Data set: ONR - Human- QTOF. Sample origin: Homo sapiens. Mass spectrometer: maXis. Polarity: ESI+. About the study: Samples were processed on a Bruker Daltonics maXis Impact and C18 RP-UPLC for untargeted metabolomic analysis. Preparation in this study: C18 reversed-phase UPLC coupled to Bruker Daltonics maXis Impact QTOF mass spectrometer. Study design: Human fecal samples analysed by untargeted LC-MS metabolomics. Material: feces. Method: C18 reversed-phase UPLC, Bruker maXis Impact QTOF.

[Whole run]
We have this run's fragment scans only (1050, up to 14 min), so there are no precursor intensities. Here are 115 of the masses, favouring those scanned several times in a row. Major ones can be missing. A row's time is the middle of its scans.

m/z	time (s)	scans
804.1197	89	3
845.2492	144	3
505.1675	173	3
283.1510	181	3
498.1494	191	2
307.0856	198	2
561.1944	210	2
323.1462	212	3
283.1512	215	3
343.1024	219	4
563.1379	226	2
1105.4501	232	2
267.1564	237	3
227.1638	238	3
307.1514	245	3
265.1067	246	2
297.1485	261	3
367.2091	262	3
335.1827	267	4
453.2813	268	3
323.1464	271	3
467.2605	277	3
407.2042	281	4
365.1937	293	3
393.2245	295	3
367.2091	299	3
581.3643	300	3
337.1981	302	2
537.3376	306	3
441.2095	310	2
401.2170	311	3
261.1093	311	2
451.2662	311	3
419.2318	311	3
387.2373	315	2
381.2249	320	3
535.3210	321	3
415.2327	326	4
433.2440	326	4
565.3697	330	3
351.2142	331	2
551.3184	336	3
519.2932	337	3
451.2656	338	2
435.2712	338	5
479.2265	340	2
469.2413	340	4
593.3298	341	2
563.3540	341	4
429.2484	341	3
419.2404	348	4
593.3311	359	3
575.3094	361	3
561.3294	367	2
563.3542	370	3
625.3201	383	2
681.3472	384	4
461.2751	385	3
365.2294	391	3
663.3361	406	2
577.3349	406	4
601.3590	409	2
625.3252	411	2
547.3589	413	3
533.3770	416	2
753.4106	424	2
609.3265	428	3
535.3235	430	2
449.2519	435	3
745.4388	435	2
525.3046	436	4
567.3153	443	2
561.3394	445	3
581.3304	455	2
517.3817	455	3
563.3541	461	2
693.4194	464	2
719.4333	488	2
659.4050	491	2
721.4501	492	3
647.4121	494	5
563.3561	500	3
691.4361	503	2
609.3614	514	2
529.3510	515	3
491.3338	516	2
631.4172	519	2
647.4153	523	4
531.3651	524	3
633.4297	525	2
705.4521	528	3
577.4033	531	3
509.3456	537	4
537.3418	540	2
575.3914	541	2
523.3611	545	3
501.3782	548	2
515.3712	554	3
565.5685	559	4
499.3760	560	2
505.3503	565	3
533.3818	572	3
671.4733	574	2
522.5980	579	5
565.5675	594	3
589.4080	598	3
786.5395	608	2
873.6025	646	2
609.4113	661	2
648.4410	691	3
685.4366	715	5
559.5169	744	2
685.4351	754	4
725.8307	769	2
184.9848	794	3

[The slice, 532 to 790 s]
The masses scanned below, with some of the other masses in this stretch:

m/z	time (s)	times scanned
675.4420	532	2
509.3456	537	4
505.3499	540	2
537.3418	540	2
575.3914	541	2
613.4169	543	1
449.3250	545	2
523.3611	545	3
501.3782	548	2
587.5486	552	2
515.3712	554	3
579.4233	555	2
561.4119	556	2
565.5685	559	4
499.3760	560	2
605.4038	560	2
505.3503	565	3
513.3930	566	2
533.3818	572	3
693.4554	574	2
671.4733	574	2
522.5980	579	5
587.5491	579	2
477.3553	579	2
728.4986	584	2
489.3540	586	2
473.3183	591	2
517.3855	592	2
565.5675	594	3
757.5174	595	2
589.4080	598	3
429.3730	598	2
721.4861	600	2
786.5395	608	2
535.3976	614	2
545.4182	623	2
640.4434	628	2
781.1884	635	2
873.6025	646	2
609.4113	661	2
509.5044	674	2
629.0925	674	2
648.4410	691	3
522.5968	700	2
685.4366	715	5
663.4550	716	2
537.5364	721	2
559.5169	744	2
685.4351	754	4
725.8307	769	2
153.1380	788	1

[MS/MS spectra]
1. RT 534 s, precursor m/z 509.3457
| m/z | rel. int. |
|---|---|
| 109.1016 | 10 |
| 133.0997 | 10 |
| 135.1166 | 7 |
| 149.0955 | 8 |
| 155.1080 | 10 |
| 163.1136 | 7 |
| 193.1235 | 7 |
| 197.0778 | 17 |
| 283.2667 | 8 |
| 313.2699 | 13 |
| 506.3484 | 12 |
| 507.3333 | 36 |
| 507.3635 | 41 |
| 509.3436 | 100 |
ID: Ion formula probably C29H49O7+. A better scan would help confirm this.

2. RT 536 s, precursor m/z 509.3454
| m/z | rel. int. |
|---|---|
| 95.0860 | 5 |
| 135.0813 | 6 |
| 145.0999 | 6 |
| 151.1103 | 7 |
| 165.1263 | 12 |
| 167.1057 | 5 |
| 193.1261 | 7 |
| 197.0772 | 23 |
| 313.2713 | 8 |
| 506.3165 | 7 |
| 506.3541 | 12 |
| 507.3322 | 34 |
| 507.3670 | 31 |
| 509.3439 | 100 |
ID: Ion formula probably C29H49O7+. A better scan would help confirm this.

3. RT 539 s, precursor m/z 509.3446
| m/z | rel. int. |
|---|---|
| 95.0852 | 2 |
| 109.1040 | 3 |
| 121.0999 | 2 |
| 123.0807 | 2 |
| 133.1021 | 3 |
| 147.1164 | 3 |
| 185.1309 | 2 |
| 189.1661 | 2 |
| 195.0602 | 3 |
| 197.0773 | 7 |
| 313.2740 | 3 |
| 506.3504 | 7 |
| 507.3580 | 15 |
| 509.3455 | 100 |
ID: Ion formula probably C29H49O7+. A better scan would help confirm this.

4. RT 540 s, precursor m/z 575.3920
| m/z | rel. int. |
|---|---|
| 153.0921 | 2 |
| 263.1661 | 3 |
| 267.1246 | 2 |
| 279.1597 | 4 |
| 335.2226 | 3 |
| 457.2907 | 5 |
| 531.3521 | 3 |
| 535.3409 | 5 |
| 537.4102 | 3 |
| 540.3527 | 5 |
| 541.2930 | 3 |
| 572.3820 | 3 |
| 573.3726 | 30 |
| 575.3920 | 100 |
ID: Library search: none. Formula: undetermined. Mass differences fit H2O + NH3 to 540.3527. Small ions: 153.0921 C9H13O2+.

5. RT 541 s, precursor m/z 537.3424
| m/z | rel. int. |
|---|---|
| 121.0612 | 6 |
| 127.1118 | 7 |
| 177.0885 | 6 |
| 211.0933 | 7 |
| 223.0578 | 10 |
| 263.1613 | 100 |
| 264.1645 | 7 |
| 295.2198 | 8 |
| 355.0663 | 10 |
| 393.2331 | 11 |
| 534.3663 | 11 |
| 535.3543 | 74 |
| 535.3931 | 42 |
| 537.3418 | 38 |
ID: Ion formula probably C30H49O8+. Some main peaks are unassigned, so the spectrum may be mixed.

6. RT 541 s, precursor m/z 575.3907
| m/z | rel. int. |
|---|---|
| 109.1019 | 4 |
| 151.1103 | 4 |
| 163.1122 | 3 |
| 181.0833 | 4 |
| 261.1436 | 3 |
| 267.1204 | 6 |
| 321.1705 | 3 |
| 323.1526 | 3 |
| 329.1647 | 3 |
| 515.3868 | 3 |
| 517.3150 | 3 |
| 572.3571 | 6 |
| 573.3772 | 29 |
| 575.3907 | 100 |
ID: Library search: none. Formula: undetermined. Small ions: 109.1019 C8H13+.

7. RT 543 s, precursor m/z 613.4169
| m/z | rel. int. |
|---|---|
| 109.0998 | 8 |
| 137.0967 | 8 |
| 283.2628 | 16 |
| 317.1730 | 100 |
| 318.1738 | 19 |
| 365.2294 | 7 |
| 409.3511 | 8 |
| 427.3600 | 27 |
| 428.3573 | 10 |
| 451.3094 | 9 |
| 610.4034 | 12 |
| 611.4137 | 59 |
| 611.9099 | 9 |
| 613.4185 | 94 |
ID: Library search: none. Formula: undetermined. Small ions: 137.0967 C9H13O+.

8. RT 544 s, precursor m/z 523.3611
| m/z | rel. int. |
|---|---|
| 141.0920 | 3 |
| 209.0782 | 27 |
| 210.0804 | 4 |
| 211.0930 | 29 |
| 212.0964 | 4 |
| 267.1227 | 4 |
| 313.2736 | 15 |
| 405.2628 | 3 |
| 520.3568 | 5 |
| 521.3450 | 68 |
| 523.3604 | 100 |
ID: The ion is C28H52NaO7+. Estimated probability 1.00. Class: Glycerolipids.
Peak assignments:
  m/z 141.0920 C8H13O2+
  m/z 209.0782 C9H14NaO4+
  m/z 211.0930 C9H16NaO4+
  m/z 267.1227 C14H19O5+
  m/z 313.2736 C19H37O3+
  m/z 405.2628 C22H38NaO5+
  m/z 523.3604 precursor

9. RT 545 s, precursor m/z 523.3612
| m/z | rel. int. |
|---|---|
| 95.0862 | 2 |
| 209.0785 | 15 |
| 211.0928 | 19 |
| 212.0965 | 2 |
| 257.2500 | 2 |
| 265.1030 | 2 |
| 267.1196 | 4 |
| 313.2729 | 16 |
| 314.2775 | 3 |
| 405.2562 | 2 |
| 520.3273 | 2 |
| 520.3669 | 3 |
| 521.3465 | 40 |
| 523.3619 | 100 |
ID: The ion is C28H52NaO7+. Estimated probability 1.00. Class: Glycerolipids.
Peak assignments:
  m/z 95.0862 C7H11+
  m/z 209.0785 C9H14NaO4+
  m/z 211.0928 C9H16NaO4+
  m/z 267.1196 C12H20NaO5+
  m/z 313.2729 C19H37O3+
  m/z 523.3619 precursor

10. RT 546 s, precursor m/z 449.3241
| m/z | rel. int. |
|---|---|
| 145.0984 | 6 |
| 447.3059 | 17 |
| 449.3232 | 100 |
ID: Ion formula probably C34H41+. Possibly formed in the source.

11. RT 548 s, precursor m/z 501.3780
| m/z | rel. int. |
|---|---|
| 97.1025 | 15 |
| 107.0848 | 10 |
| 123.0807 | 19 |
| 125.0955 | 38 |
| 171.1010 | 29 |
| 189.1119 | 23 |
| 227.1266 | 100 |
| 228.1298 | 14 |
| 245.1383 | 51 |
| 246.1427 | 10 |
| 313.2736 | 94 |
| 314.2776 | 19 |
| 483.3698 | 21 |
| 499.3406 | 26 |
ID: Ion formula probably C28H53O7+.
Peak assignments:
  m/z 107.0848 C8H11+
  m/z 123.0807 C8H11O+
  m/z 171.1010 C9H15O3+
  m/z 189.1119 C9H17O4+
  m/z 227.1266 C12H19O4+
  m/z 245.1383 C12H21O5+
  m/z 313.2736 C19H37O3+
  m/z 483.3698 C28H51O6+ (loss of H2O)

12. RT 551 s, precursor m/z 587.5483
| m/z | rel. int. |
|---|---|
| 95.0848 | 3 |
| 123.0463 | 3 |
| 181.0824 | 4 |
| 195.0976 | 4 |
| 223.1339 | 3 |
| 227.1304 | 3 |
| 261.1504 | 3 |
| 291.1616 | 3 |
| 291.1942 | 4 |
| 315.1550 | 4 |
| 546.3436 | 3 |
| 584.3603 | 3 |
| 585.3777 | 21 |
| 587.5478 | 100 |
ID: The ion is C36H72N2NaO2+. Another ion of the same compound would help confirm this.

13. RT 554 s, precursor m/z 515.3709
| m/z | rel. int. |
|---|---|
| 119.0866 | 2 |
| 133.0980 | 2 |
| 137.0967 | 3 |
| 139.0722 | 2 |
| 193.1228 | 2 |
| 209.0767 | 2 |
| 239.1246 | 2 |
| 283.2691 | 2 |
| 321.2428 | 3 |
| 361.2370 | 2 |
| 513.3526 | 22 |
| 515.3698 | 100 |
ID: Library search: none. Candidate ion formulas, none certain: C30H52NaO5+ 0.10; C27H51N2O7+ 0.09. Small ions: 137.0967 C9H13O+, 119.0866 C9H11+.

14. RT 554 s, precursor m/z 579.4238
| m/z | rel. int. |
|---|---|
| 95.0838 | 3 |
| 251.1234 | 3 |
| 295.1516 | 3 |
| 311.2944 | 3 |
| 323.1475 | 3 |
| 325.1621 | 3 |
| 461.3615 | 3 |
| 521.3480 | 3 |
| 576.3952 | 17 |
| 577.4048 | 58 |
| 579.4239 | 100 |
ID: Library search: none. Candidate ion formulas, none certain: C32H60NaO7+ 0.10.

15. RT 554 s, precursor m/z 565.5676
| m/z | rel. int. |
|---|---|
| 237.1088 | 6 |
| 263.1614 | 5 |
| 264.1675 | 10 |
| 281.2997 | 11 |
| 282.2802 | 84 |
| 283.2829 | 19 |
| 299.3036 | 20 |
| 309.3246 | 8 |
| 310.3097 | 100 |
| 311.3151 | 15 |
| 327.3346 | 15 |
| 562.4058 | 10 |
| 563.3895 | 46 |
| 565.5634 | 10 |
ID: Tentatively N-[2-(hexadecanoylamino)ethyl]octadecanamide, CCCCCCCCCCCCCCCCCC(=O)NCCNC(=O)CCCCCCCCCCCCCCC or a related isomer (C36H72N2O2, [M+H]+). A better scan would help confirm this. Estimated probability 0.69.
Peak assignments:
  m/z 282.2802 C18H36NO+
  m/z 299.3036 C18H39N2O+
  m/z 309.3246 C20H41N2+
  m/z 310.3097 C20H40NO+
  m/z 327.3346 C20H43N2O+
  m/z 565.5634 precursor

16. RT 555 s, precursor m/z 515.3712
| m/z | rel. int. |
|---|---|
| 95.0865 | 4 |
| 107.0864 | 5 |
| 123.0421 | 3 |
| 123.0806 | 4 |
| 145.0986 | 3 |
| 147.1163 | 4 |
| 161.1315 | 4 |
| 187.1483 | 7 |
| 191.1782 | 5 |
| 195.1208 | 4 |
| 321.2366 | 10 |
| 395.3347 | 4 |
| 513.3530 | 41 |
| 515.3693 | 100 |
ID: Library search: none. Formula: undetermined. Small ions: 147.1163 C11H15+, 107.0864 C8H11+, 95.0865 C7H11+.

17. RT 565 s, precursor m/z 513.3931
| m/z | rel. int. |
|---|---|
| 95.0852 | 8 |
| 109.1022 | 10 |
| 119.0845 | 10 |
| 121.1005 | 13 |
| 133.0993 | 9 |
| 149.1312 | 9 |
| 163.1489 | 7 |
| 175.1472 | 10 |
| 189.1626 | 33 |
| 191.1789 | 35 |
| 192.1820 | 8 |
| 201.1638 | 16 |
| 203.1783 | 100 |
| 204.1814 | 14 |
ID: The ion is C33H53O4+. Estimated probability 1.00.
Peak assignments:
  m/z 95.0852 C7H11+
  m/z 109.1022 C8H13+
  m/z 119.0845 C9H11+
  m/z 121.1005 C9H13+
  m/z 149.1312 C11H17+
  m/z 163.1489 C12H19+
  m/z 175.1472 C13H19+
  m/z 189.1626 C14H21+
  m/z 191.1789 C14H23+
  m/z 201.1638 C15H21+
  m/z 203.1783 C15H23+

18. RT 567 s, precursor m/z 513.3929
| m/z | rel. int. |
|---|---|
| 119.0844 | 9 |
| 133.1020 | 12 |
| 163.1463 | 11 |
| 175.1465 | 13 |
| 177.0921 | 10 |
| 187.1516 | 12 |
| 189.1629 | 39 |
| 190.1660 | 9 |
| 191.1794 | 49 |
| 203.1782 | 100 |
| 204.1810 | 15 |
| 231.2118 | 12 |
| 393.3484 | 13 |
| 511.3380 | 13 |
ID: The ion is C33H53O4+. Estimated probability 1.00. Class: Prenol lipids.
Peak assignments:
  m/z 119.0844 C9H11+
  m/z 133.1020 C10H13+
  m/z 177.0921 C11H13O2+
  m/z 189.1629 C14H21+
  m/z 191.1794 C14H23+
  m/z 203.1782 C15H23+
  m/z 231.2118 C17H27+
  m/z 393.3484 C29H45+

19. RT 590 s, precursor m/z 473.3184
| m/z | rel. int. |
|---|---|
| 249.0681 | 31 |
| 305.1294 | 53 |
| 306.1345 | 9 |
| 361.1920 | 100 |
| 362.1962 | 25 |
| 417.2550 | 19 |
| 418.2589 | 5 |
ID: Ion C29H46O3P+, likely [M+H]+ of C29H45O3P; structure open. Estimated probability 0.94. Class: Benzene and substituted derivatives.
Peak assignments:
  m/z 305.1294 C17H22O3P+
  m/z 361.1920 C21H30O3P+
  m/z 417.2550 C25H38O3P+ (loss of C4H8)
Ranked candidates for C29H45O3P [M+H]+:
  CC(C)(C)c1ccc(OP(C)(=O)Oc2ccc(C(C)(C)C)cc2C(C)(C)C)c(C(C)(C)C)c1 25%
  bis(2,4-ditert-butylphenyl) methyl phosphite, COP(Oc1ccc(C(C)(C)C)cc1C(C)(C)C)Oc1ccc(C(C)(C)C)cc1C(C)(C)C 14%
  Cc1cc(C(C)(C)C)c(OP(O)Oc2ccc(C(C)(C)C)cc2C(C)(C)C)c(C(C)(C)C)c1 11%
  none of these 50%

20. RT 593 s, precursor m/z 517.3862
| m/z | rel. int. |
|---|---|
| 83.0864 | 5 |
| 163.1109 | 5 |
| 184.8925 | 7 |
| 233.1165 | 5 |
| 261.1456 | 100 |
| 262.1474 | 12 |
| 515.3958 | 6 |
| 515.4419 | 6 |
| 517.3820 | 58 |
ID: Ion C30H54NaO5+, likely [M+Na]+ of C30H54O5; structure open. Estimated probability 0.96.
Peak assignments:
  m/z 83.0864 C6H11+
  m/z 163.1109 C11H15O+
  m/z 233.1165 C14H17O3+
  m/z 261.1456 C14H22NaO3+
  m/z 517.3820 precursor

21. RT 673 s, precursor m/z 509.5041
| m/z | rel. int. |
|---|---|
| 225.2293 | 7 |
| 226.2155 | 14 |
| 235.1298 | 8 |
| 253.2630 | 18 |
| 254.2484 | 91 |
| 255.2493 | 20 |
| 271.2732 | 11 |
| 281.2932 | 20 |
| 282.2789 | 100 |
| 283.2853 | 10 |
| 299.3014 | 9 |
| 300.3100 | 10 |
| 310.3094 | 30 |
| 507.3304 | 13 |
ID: Ion C32H65N2O2+, likely [M+H]+ of C32H64N2O2; structure open. Estimated probability 0.93. Class: Fatty Acyls.
Peak assignments:
  m/z 226.2155 C14H28NO+
  m/z 253.2630 C16H33N2+
  m/z 254.2484 C16H32NO+
  m/z 271.2732 C16H35N2O+
  m/z 281.2932 C18H37N2+
  m/z 282.2789 C18H36NO+
  m/z 310.3094 C20H40NO+
Ranked candidates for C32H64N2O2 [M+H]+:
  N-[2-(tetradecanoylamino)ethyl]hexadecanamide, CCCCCCCCCCCCCCCC(=O)NCCNC(=O)CCCCCCCCCCCCC 50%
  none of these 50%

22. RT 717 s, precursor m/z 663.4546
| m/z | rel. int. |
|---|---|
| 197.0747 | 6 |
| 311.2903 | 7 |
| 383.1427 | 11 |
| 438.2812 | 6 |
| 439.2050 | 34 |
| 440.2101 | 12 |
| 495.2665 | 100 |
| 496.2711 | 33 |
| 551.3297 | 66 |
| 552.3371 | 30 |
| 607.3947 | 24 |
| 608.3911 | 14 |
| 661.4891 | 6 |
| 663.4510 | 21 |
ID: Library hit: Tris(2,4-di-tert-butylphenyl)phosphate; C42H63O4P; [M+H]+; CC(C)(C)c1ccc(OP(=O)(Oc2ccc(C(C)(C)C)cc2C(C)(C)C)Oc2ccc(C(C)(C)C)cc2C(C)(C)C)c(C(C)(C)C)c1.
Peak assignments:
  m/z 383.1427 C22H24O4P+
  m/z 439.2050 C26H32O4P+
  m/z 495.2665 C30H40O4P+
  m/z 551.3297 C34H48O4P+
  m/z 552.3371 C34H49O4P+•
  m/z 607.3947 C38H56O4P+ (loss of C4H8)
  m/z 663.4510 precursor

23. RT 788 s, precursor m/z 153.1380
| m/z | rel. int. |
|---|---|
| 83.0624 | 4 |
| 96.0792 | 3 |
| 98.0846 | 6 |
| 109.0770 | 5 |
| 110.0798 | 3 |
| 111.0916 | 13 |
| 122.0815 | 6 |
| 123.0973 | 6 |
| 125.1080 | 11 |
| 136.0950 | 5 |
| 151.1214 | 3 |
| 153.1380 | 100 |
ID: The ion is C9H17N2+. Estimated probability 1.00.
Peak assignments:
  m/z 109.0770 C6H9N2+ (loss of C3H8)
  m/z 111.0916 C6H11N2+ (loss of C3H6)
  m/z 153.1380 precursor

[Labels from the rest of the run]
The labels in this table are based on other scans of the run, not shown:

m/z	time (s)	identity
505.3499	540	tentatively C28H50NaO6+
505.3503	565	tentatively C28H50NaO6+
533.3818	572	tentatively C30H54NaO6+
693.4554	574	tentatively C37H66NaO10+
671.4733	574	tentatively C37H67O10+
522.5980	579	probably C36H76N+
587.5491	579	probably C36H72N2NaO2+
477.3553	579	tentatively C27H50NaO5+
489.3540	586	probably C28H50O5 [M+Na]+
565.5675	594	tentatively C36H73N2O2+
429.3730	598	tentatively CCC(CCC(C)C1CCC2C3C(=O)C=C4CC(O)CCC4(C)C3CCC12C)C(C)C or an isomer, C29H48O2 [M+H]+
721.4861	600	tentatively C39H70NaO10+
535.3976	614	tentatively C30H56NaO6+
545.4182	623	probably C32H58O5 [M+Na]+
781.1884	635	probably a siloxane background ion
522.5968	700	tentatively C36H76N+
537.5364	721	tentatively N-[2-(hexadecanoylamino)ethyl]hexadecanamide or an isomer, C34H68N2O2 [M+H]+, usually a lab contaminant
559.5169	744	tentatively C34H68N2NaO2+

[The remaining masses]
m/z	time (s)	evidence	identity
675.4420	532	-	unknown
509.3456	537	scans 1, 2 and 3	tentatively C29H49O7+
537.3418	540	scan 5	tentatively C30H49O8+ (the spectrum may be mixed)
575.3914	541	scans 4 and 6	unknown
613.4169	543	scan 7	unknown
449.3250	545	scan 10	tentatively C34H41+
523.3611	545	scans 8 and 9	C28H52NaO7+
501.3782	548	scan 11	tentatively C28H53O7+
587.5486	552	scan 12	probably C36H72N2NaO2+
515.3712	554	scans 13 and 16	unknown
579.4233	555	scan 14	unknown
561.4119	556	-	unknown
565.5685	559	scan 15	tentatively N-[2-(hexadecanoylamino)ethyl]octadecanamide or an isomer, C36H72N2O2 [M+H]+, usually a lab contaminant
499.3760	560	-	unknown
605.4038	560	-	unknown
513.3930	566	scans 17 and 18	C33H53O4+
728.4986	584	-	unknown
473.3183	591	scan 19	probably C29H45O3P [M+H]+
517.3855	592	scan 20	probably C30H54O5 [M+Na]+
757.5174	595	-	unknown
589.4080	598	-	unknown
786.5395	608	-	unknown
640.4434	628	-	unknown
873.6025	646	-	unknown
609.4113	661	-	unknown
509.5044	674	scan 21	probably C32H64N2O2 [M+H]+
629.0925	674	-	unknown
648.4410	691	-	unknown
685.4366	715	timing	probably [M+Na]+ of the molecule that gives 663.4550 (putatively Tris(2,4-di-tert-butylphenyl)phosphate), usually a lab contaminant
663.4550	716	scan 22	putatively Tris(2,4-di-tert-butylphenyl)phosphate, C42H63O4P [M+H]+, usually a lab contaminant
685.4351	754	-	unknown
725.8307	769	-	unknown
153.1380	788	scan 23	C9H17N2+

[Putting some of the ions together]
- At 716 s, 2 masses probably come from one molecule, putatively Tris(2,4-di-tert-butylphenyl)phosphate (C42H63O4P), usually a lab contaminant: 663.4550 [M+H]+ and 685.4366 [M+Na]+.